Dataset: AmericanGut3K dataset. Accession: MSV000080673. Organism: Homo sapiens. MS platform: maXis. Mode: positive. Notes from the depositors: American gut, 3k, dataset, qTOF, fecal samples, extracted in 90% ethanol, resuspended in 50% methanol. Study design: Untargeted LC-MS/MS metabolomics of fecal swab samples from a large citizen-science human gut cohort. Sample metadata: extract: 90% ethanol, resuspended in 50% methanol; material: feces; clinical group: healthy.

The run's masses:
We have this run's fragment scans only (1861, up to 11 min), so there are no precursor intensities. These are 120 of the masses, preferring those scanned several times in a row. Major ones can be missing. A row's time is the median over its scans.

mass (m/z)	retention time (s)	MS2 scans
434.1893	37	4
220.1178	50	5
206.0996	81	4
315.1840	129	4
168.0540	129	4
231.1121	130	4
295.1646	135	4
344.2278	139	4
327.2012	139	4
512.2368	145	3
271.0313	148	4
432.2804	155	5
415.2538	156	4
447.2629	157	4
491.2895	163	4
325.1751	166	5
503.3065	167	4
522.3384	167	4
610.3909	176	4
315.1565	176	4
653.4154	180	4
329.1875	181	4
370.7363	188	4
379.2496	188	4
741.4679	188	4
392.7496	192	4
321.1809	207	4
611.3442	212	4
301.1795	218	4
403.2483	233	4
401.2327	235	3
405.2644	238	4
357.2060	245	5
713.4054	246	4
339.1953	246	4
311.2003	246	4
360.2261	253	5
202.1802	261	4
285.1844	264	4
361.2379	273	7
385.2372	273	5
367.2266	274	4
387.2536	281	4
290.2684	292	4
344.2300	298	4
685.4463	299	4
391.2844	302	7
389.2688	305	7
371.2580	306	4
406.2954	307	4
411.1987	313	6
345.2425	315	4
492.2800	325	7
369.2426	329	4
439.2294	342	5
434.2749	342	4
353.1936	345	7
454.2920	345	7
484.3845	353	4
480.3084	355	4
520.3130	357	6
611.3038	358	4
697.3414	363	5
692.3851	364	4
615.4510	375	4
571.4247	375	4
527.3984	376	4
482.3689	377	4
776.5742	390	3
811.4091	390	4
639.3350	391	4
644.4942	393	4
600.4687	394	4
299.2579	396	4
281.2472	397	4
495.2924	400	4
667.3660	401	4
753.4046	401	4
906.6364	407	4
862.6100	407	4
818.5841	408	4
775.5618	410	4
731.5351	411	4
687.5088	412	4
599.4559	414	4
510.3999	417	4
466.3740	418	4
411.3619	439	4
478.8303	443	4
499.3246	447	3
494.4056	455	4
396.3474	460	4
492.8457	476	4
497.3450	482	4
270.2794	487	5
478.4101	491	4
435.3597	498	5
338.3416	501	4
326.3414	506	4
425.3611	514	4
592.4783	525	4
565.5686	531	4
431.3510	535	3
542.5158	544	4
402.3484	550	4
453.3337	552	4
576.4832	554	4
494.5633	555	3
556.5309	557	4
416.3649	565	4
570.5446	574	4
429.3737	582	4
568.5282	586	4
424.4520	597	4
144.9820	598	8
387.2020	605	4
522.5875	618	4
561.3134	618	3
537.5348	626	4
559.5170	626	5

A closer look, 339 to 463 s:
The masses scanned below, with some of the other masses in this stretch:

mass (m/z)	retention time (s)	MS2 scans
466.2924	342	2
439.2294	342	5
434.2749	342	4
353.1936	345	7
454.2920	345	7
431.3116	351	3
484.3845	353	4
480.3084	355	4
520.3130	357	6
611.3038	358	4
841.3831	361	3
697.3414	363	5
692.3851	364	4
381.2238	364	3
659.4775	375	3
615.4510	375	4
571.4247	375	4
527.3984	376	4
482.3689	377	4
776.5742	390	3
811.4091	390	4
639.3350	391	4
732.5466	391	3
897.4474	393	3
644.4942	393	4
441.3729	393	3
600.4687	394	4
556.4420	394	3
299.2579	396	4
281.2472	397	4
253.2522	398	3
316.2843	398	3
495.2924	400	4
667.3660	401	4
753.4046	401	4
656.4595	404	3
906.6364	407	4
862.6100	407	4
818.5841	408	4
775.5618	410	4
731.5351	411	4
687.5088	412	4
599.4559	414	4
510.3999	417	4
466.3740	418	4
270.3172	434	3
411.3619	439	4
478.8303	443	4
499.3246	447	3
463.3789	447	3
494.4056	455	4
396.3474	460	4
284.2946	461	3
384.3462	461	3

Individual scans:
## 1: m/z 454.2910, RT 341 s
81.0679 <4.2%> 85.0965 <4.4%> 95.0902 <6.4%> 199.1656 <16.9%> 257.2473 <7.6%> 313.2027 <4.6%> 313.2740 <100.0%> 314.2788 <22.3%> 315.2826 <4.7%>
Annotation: [M+H]+ of LPE 16:0, C21H44NO7P (rule-based lipid annotation).
Peak formulas, by exact mass: 257.2473: C16H33O2+; 313.2740: C19H37O3+

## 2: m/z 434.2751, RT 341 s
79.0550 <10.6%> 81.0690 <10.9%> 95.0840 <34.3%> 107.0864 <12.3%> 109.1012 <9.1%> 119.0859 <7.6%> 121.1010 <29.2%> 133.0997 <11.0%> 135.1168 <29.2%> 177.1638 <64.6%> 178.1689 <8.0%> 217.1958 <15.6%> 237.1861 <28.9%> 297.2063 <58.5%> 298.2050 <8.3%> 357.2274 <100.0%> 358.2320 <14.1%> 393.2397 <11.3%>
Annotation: Likely formula C21H36O8 ([M+NH4]+, ion C21H40NO8+). Likely class: Carboxylic acids and derivatives.
Peak formulas, by exact mass: 79.0550: C6H7+; 81.0690: C6H9+; 107.0864: C8H11+; 109.1012: C8H13+; 119.0859: C9H11+; 121.1010: C9H13+; 135.1168: C10H15+; 177.1638: C13H21+; 217.1958: C16H25+; 237.1861: C15H25O2+; 297.2063: C17H29O4+; 357.2274: C19H33O6+ (loss of C2H7NO2)
Chance of each structure for C21H36O8 [M+NH4]+: [7-acetyloxy-4,4-bis(3-acetyloxypropyl)heptyl] acetate, CC(=O)OCCCC(CCCOC(C)=O)(CCCOC(C)=O)CCCOC(C)=O, p=7%; [(2S,3S,4R)-2,3,4-triacetyloxytridecyl] acetate, CCCCCCCCCC(OC(C)=O)C(OC(C)=O)C(COC(C)=O)OC(C)=O, p=5%; other, p=88%

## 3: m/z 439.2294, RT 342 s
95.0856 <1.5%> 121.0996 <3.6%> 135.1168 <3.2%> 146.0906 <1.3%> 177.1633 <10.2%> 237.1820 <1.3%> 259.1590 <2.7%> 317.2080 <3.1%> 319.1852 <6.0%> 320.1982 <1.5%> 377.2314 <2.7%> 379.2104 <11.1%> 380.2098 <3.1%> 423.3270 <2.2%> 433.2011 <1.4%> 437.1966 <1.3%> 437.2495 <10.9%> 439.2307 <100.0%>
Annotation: Comes out with scan 2, and the two masses fit one molecule, C21H36O8, as [M+NH4]+ there and [M+Na]+ here. The ion is then C21H36NaO8+.
Peak formulas, by exact mass: 95.0856: C7H11+; 135.1168: C10H15+; 177.1633: C13H21+; 237.1820: C13H26NaO2+; 317.2080: C18H30NaO3+; 320.1982: C19H28O4+•; 377.2314: C20H34NaO5+ (loss of CH2O3); 439.2307: precursor

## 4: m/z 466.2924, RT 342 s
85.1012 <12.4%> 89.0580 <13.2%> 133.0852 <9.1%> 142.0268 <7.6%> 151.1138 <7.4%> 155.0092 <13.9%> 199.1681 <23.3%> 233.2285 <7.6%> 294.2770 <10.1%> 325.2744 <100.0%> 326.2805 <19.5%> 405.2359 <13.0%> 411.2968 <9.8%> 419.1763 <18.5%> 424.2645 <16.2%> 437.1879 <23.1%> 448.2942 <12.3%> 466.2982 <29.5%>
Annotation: [M+H]+ of LPE 17:1, C22H44NO7P (rule-based lipid annotation).
Peak formulas, by exact mass: 85.1012: C6H13+; 133.0852: C6H13O3+; 142.0268: C2H9NO4P+; 155.0092: C3H8O5P+; 199.1681: C12H23O2+; 294.2770: C19H36NO+; 325.2744: C20H37O3+

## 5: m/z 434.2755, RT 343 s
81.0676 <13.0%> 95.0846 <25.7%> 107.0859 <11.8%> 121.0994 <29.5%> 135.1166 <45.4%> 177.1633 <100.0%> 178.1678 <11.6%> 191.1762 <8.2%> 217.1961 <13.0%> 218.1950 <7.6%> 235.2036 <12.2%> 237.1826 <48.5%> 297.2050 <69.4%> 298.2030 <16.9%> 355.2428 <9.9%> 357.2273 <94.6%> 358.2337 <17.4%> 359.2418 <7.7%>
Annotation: Likely formula C21H36O8 ([M+NH4]+, ion C21H40NO8+). Likely class: Carboxylic acids and derivatives.
Peak formulas, by exact mass: 95.0846: C7H11+; 107.0859: C8H11+; 135.1166: C10H15+; 177.1633: C13H21+; 217.1961: C16H25+; 297.2050: C17H29O4+; 357.2273: C19H33O6+ (loss of C2H7NO2); 359.2418: C19H35O6+ (loss of C2H5NO2)
Chance of each structure for C21H36O8 [M+NH4]+: [7-acetyloxy-4,4-bis(3-acetyloxypropyl)heptyl] acetate, CC(=O)OCCCC(CCCOC(C)=O)(CCCOC(C)=O)CCCOC(C)=O, p=8%; [(2S,3S,4R)-2,3,4-triacetyloxytridecyl] acetate, CCCCCCCCCC(OC(C)=O)C(OC(C)=O)C(COC(C)=O)OC(C)=O, p=5%; other, p=87%

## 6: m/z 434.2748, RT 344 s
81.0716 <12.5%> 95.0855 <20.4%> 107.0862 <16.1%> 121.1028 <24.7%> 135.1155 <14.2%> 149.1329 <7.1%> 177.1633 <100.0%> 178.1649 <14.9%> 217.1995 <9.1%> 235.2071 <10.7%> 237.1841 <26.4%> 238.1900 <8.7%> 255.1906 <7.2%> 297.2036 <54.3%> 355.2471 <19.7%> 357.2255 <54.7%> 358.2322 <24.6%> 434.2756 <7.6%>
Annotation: Likely formula C21H36O8 ([M+NH4]+, ion C21H40NO8+). Likely class: Carboxylic acids and derivatives.
Peak formulas, by exact mass: 95.0855: C7H11+; 107.0862: C8H11+; 149.1329: C11H17+; 177.1633: C13H21+; 237.1841: C15H25O2+; 355.2471: C20H35O5+ (loss of CH5NO3); 357.2255: C19H33O6+ (loss of C2H7NO2); 434.2756: precursor
Chance of each structure for C21H36O8 [M+NH4]+: [7-acetyloxy-4,4-bis(3-acetyloxypropyl)heptyl] acetate, CC(=O)OCCCC(CCCOC(C)=O)(CCCOC(C)=O)CCCOC(C)=O, p=8%; [(2S,3S,4R)-2,3,4-triacetyloxytridecyl] acetate, CCCCCCCCCC(OC(C)=O)C(OC(C)=O)C(COC(C)=O)OC(C)=O, p=5%; other, p=87%

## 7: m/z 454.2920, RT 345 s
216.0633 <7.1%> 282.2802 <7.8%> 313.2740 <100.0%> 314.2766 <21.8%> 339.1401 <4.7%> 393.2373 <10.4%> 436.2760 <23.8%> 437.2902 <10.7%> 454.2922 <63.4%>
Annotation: [M+H]+ of LPE 16:0, C21H44NO7P (rule-based lipid annotation).
Peak formulas, by exact mass: 216.0633: C5H15NO6P+; 282.2802: C18H36NO+; 313.2740: C19H37O3+; 393.2373: C19H38O6P+ (loss of C2H7NO); 454.2922: precursor

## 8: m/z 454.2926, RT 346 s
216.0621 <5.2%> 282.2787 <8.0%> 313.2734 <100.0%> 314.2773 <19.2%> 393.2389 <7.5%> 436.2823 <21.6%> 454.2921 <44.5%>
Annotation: Lipid: LPE 16:0 (C21H44NO7P, [M+H]+).
Peak formulas, by exact mass: 216.0621: C5H15NO6P+; 282.2787: C18H36NO+; 313.2734: C19H37O3+; 393.2389: C19H38O6P+ (loss of C2H7NO); 436.2823: C21H43NO6P+ (loss of H2O); 454.2921: precursor

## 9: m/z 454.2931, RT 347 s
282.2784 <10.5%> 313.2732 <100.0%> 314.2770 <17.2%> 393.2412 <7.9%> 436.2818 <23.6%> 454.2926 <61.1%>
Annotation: Lipid: LPE 16:0 (C21H44NO7P, [M+H]+). Branching and the place of the chain on the backbone are not determined.
Peak formulas, by exact mass: 282.2784: C18H36NO+; 313.2732: C19H37O3+; 393.2412: C19H38O6P+ (loss of C2H7NO); 436.2818: C21H43NO6P+ (loss of H2O); 454.2926: precursor

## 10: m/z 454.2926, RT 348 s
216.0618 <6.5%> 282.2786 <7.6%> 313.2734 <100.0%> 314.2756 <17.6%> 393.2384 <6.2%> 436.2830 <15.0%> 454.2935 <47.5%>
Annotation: Lipid: LPE 16:0 (C21H44NO7P, [M+H]+).
Peak formulas, by exact mass: 216.0618: C5H15NO6P+; 282.2786: C18H36NO+; 313.2734: C19H37O3+; 393.2384: C19H38O6P+ (loss of C2H7NO); 436.2830: C21H43NO6P+ (loss of H2O); 454.2935: precursor

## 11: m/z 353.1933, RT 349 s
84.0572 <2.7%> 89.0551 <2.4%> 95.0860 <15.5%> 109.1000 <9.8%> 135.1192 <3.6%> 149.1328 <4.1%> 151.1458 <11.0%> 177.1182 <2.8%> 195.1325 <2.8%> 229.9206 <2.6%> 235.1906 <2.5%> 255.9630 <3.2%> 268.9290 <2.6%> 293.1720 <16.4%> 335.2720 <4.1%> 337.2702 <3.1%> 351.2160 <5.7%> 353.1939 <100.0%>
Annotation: Ion formula C17H30NaO6+; adduct and structure open.
Peak formulas, by exact mass: 95.0860: C7H11+; 149.1328: C11H17+; 235.1906: C12H27O4+; 293.1720: C15H26NaO4+ (loss of C2H4O2); 353.1939: precursor

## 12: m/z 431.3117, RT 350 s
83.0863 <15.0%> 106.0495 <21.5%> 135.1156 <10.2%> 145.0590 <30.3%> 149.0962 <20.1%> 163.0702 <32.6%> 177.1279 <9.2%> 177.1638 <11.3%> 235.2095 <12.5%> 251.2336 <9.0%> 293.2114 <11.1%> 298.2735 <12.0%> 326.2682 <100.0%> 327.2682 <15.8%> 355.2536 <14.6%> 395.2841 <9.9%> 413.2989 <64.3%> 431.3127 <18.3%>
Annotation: Ion formula C22H43N2O6+; adduct and structure open.
Peak formulas, by exact mass: 83.0863: C6H11+; 106.0495: C3H8NO3+; 149.0962: C10H13O+; 163.0702: C5H11N2O4+; 177.1279: C12H17O+; 177.1638: C13H21+; 298.2735: C18H36NO2+; 326.2682: C19H36NO3+; 413.2989: C22H41N2O5+ (loss of H2O); 431.3127: precursor

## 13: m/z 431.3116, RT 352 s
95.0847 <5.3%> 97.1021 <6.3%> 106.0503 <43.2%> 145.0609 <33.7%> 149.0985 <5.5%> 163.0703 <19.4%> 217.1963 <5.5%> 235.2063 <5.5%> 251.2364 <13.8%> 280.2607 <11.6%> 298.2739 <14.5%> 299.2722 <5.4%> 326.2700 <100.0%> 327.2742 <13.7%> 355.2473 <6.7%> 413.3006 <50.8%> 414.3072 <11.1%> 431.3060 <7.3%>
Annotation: Likely formula C22H42N2O6 ([M+H]+, ion C22H43N2O6+). Likely class: Carboxylic acids and derivatives.
Peak formulas, by exact mass: 95.0847: C7H11+; 106.0503: C3H8NO3+; 145.0609: C5H9N2O3+; 163.0703: C5H11N2O4+; 235.2063: C16H27O+; 251.2364: C17H31O+; 298.2739: C18H36NO2+; 326.2700: C19H36NO3+; 355.2473: C20H35O5+ (loss of C2H8N2O); 413.3006: C22H41N2O5+ (loss of H2O); 431.3060: precursor
Chance of each structure for C22H42N2O6 [M+H]+: N-3-hydroxy-13-methyl-hexadecanoyl glycyl-serine, CC(C)CCCCCCCCCCCC(O)CC(=O)NCC(=O)NC(CO)C(=O)O, p=46%; CCCCCCCCCCCCCCC(O)CC(=O)NCC(=O)NC(CO)C(=O)O (in silico), p=4%; other, p=50%

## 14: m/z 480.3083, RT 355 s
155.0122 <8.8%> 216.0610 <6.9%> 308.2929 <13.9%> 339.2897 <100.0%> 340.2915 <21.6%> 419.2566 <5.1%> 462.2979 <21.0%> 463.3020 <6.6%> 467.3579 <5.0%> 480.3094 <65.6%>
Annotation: Lipid: LPE 18:1 (C23H46NO7P, [M+H]+). Double-bond position and branching are not determined.
Peak formulas, by exact mass: 308.2929: C20H38NO+; 339.2897: C21H39O3+; 419.2566: C21H40O6P+ (loss of C2H7NO); 462.2979: C23H45NO6P+ (loss of H2O); 480.3094: precursor

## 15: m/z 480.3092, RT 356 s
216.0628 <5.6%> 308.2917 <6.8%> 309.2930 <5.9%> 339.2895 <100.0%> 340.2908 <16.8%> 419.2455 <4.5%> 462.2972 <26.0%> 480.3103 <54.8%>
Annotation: [M+H]+ of LPE 18:1, C23H46NO7P (rule-based lipid annotation).
Peak formulas, by exact mass: 216.0628: C5H15NO6P+; 339.2895: C21H39O3+; 462.2972: C23H45NO6P+ (loss of H2O); 480.3103: precursor

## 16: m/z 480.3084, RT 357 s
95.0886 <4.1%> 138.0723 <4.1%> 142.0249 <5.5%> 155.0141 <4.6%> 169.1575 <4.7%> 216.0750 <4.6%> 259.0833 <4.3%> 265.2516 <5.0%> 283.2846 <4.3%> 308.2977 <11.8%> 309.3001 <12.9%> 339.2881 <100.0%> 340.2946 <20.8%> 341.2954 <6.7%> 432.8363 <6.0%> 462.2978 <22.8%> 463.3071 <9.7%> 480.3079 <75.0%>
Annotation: LPE 18:1, C23H46NO7P, [M+H]+; lysophosphatidylethanolamine by its class-specific fragments.
Peak formulas, by exact mass: 169.1575: C11H21O+; 265.2516: C18H33O+; 339.2881: C21H39O3+; 462.2978: C23H45NO6P+ (loss of H2O); 480.3079: precursor

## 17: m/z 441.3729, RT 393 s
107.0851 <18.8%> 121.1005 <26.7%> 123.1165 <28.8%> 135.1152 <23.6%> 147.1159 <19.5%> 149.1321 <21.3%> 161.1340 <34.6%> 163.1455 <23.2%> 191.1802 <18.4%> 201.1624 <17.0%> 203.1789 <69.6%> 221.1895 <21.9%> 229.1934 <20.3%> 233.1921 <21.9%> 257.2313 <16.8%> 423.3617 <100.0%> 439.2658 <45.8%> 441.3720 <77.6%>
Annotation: Ion formula C30H49O2+; adduct and structure open.
Peak formulas, by exact mass: 107.0851: C8H11+; 121.1005: C9H13+; 123.1165: C9H15+; 147.1159: C11H15+; 149.1321: C11H17+; 191.1802: C14H23+; 201.1624: C15H21+; 203.1789: C15H23+; 221.1895: C15H25O+; 229.1934: C17H25+; 423.3617: C30H47O+ (loss of H2O); 441.3720: precursor

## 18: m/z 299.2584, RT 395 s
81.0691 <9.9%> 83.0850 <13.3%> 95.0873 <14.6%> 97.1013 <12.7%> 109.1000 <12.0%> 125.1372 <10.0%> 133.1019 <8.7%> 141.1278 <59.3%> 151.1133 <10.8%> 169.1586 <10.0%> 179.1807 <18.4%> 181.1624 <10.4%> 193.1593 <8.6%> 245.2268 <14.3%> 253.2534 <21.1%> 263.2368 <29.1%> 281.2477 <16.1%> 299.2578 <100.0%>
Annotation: Ion formula C18H35O3+; adduct and structure open.
Peak formulas, by exact mass: 81.0691: C6H9+; 83.0850: C6H11+; 97.1013: C7H13+; 109.1000: C8H13+; 133.1019: C10H13+; 141.1278: C9H17O+; 169.1586: C11H21O+; 245.2268: C18H29+ (loss of 3 H2O); 253.2534: C17H33O+ (loss of CH2O2); 263.2368: C18H31O+ (loss of 2 H2O); 281.2477: C18H33O2+ (loss of H2O); 299.2578: precursor

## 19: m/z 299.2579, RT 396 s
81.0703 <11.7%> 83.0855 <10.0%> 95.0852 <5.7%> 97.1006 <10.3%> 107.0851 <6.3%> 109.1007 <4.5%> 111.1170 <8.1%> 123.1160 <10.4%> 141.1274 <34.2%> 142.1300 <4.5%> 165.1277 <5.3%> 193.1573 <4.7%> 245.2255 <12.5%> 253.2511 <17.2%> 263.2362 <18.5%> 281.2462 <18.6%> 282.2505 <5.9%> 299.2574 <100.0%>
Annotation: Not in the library, but it fragments like FA 18:2 offset by +18.0106 = +H2O. That gives C18H35O3+. The formula is firmer than the structure.
Peak formulas, by exact mass: 81.0703: C6H9+; 83.0855: C6H11+; 95.0852: C7H11+; 97.1006: C7H13+; 107.0851: C8H11+; 109.1007: C8H13+; 111.1170: C8H15+; 123.1160: C9H15+; 141.1274: C9H17O+; 245.2255: C18H29+ (loss of 3 H2O); 263.2362: C18H31O+ (loss of 2 H2O); 281.2462: C18H33O2+ (loss of H2O); 299.2574: precursor

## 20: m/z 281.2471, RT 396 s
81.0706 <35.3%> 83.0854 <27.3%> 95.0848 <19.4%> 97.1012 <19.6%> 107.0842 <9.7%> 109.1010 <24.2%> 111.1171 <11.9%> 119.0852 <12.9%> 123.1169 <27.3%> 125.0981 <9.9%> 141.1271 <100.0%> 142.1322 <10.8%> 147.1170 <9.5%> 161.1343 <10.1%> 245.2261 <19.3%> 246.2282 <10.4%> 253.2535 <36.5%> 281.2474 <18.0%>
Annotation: Ion formula C18H33O2+; adduct and structure open.
Peak formulas, by exact mass: 81.0706: C6H9+; 83.0854: C6H11+; 95.0848: C7H11+; 97.1012: C7H13+; 109.1010: C8H13+; 111.1171: C8H15+; 119.0852: C9H11+; 123.1169: C9H15+; 141.1271: C9H17O+; 147.1170: C11H15+; 245.2261: C18H29+ (loss of 2 H2O); 253.2535: C17H33O+ (loss of CO); 281.2474: precursor

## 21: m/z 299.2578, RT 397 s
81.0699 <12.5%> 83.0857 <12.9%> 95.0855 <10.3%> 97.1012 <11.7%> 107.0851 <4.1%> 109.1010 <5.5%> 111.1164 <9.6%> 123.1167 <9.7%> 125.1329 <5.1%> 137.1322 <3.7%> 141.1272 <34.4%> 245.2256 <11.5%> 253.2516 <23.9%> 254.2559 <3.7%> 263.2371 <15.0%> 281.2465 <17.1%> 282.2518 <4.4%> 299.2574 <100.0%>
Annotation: Ion formula C18H35O3+; adduct and structure open. Likely class: Fatty Acyls.
Peak formulas, by exact mass: 81.0699: C6H9+; 83.0857: C6H11+; 95.0855: C7H11+; 97.1012: C7H13+; 107.0851: C8H11+; 109.1010: C8H13+; 111.1164: C8H15+; 123.1167: C9H15+; 125.1329: C9H17+; 137.1322: C10H17+; 141.1272: C9H17O+; 245.2256: C18H29+ (loss of 3 H2O); 253.2516: C17H33O+ (loss of CH2O2); 263.2371: C18H31O+ (loss of 2 H2O); 281.2465: C18H33O2+ (loss of H2O); 299.2574: precursor

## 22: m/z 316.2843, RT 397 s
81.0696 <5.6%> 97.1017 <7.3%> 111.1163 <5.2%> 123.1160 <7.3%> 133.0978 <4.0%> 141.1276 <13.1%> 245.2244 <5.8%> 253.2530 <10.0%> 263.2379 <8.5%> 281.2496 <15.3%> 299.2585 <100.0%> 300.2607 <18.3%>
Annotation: Likely formula C18H34O3 ([M+NH4]+, ion C18H38NO3+).
Peak formulas, by exact mass: 81.0696: C6H9+; 97.1017: C7H13+; 111.1163: C8H15+; 123.1160: C9H15+; 141.1276: C9H17O+; 253.2530: C17H33O+ (loss of CH5NO2); 263.2379: C18H31O+ (loss of 2 H2O + NH3); 299.2585: C18H35O3+ (loss of NH3)
Chance of each structure for C18H34O3 [M+NH4]+: 10-Oxooctadecanoic acid, CCCCCCCCC(=O)CCCCCCCCC(=O)O, p=28%; FA 18:1+1O, CCCCCCCCC1OC1CCCCCCCC(=O)O, p=5%; other, p=67%

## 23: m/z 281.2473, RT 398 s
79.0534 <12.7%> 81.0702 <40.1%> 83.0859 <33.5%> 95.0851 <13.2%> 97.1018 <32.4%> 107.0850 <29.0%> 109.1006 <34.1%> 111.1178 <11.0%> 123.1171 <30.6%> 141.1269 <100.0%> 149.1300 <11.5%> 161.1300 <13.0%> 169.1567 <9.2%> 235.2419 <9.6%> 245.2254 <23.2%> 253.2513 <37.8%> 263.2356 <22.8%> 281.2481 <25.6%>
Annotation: Appears at about the same time as scan 22, and together they fit one molecule, C18H34O3, as [M+NH4]+ there and [M+H-H2O]+ here. The ion is then C18H33O2+.
Peak formulas, by exact mass: 79.0534: C6H7+; 81.0702: C6H9+; 83.0859: C6H11+; 95.0851: C7H11+; 97.1018: C7H13+; 107.0850: C8H11+; 109.1006: C8H13+; 123.1171: C9H15+; 141.1269: C9H17O+; 235.2419: C17H31+ (loss of CH2O2); 245.2254: C18H29+ (loss of 2 H2O); 253.2513: C17H33O+ (loss of CO); 263.2356: C18H31O+ (loss of H2O); 281.2481: precursor

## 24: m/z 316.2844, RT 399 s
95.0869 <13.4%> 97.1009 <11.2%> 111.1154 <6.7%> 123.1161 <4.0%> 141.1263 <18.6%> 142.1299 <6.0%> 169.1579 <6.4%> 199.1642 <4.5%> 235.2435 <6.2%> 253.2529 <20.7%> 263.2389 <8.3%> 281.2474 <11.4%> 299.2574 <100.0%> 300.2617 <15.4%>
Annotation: Likely formula C18H34O3 ([M+NH4]+, ion C18H38NO3+). Likely class: Fatty Acyls.
Peak formulas, by exact mass: 97.1009: C7H13+; 123.1161: C9H15+; 141.1263: C9H17O+; 169.1579: C11H21O+; 253.2529: C17H33O+ (loss of CH5NO2); 281.2474: C18H33O2+ (loss of H2O + NH3); 299.2574: C18H35O3+ (loss of NH3)
Chance of each structure for C18H34O3 [M+NH4]+: 10-Oxooctadecanoic acid, CCCCCCCCC(=O)CCCCCCCCC(=O)O, p=28%; FA 18:1+1O, CCCCCCCCC1OC1CCCCCCCC(=O)O, p=5%; other, p=67%

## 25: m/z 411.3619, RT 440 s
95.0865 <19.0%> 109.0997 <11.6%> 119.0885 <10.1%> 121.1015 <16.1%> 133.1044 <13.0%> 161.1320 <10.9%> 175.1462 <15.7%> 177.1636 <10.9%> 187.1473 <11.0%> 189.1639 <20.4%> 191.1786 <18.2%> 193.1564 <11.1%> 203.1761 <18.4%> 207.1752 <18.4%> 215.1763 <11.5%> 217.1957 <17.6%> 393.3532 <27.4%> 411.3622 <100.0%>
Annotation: Ion formula C29H47O+; adduct and structure open.
Peak formulas, by exact mass: 121.1015: C9H13+; 161.1320: C12H17+; 177.1636: C13H21+; 187.1473: C14H19+; 189.1639: C14H21+; 191.1786: C14H23+; 207.1752: C14H23O+; 217.1957: C16H25+; 393.3532: C29H45+ (loss of H2O); 411.3622: precursor
Chance of each structure for C29H46O [M+H]+: CC1(C)CCC2=C(C1)C1CCC3C4(C)CCC(=O)C(C)(C)C4CCC3(C)C1(C)CC2, p=6%; CC1CCC2(C)CCC3(C)C(=CCC4C5(C)CCC(=O)C(C)C5CCC43C)C2C1C, p=5%; other, p=89%

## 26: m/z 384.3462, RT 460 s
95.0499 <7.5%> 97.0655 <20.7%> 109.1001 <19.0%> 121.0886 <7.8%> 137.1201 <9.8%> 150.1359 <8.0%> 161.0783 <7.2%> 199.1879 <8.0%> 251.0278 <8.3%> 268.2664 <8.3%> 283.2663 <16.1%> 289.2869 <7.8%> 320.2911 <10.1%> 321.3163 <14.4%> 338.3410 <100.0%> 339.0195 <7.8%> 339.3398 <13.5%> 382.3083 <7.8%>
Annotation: Ion formula C23H46NO3+; adduct and structure open.
Peak formulas, by exact mass: 95.0499: C6H7O+; 97.0655: C6H9O+; 109.1001: C8H13+; 289.2869: C21H37+; 321.3163: C22H41O+ (loss of CH5NO2); 338.3410: C22H44NO+ (loss of CH2O2)

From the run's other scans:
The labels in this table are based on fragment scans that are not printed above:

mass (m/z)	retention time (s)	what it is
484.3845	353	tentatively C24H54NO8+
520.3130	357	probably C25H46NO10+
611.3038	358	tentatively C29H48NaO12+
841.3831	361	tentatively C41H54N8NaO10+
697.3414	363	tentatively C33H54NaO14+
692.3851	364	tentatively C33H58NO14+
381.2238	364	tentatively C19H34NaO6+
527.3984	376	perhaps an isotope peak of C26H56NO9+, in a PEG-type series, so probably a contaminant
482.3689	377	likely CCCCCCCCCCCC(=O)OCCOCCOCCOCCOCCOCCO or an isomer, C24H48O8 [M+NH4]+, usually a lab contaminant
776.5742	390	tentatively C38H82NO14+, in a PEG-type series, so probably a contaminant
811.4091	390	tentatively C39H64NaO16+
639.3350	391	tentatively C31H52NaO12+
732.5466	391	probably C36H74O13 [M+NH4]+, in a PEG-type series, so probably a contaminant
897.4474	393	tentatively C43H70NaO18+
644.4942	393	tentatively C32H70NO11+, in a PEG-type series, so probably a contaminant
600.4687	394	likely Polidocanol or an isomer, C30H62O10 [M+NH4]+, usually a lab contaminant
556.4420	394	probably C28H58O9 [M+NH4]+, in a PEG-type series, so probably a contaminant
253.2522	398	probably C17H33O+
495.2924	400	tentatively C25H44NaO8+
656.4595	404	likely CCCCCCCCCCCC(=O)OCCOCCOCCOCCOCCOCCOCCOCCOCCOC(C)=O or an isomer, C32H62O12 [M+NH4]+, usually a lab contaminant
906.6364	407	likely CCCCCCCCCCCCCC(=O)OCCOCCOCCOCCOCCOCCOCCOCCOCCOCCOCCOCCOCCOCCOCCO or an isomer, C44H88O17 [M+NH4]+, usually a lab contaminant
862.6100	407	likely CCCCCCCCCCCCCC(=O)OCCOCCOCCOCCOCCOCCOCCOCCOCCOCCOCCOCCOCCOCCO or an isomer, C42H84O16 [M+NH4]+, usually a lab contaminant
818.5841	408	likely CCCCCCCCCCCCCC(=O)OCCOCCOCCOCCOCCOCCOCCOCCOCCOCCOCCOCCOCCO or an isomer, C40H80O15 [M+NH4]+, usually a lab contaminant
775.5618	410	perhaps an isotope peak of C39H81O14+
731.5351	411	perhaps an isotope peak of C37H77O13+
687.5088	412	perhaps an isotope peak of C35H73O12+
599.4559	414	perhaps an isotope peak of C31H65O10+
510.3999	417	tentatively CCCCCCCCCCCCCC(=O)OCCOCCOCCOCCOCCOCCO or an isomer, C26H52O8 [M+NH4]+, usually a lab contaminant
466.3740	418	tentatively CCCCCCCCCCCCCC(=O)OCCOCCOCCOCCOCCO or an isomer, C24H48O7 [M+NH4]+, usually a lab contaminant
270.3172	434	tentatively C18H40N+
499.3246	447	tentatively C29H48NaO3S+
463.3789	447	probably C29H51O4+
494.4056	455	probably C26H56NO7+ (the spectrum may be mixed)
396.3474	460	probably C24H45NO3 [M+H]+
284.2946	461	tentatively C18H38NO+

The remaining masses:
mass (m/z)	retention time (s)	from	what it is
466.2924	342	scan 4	LPE 17:1, C22H44NO7P [M+H]+
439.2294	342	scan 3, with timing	probably [M+Na]+ of the molecule that gives 434.2749 (C21H36O8)
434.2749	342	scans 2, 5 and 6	probably C21H36O8 [M+NH4]+
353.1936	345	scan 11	C17H30NaO6+
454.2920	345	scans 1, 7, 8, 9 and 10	LPE 16:0, C21H44NO7P [M+H]+
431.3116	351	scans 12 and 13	probably C22H42N2O6 [M+H]+
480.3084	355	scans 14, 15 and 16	LPE 18:1, C23H46NO7P [M+H]+
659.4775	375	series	likely an ethoxylated polymer, in a series 44.026 Da apart in neutral mass
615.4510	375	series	likely an ethoxylated polymer, in a series 44.026 Da apart in neutral mass
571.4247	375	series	likely an ethoxylated polymer, in a series 44.026 Da apart in neutral mass
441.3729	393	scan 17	C30H49O2+
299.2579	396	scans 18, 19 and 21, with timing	probably [M+H]+ of the molecule that gives 316.2843 (C18H34O3)
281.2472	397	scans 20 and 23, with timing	probably [M+H-H2O]+ of the molecule that gives 316.2843 (C18H34O3)
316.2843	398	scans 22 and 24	probably C18H34O3 [M+NH4]+
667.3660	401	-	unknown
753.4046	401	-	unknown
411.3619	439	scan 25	C29H47O+
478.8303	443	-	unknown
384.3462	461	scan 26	C23H46NO3+

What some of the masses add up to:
- At 342 s, 2 masses probably come from one molecule, C21H36O8: 434.2749 [M+NH4]+ and 439.2294 [M+Na]+.
- At 398 s, 3 masses probably come from one molecule, C18H34O3: 316.2843 [M+NH4]+, 299.2579 [M+H]+ and 281.2472 [M+H-H2O]+.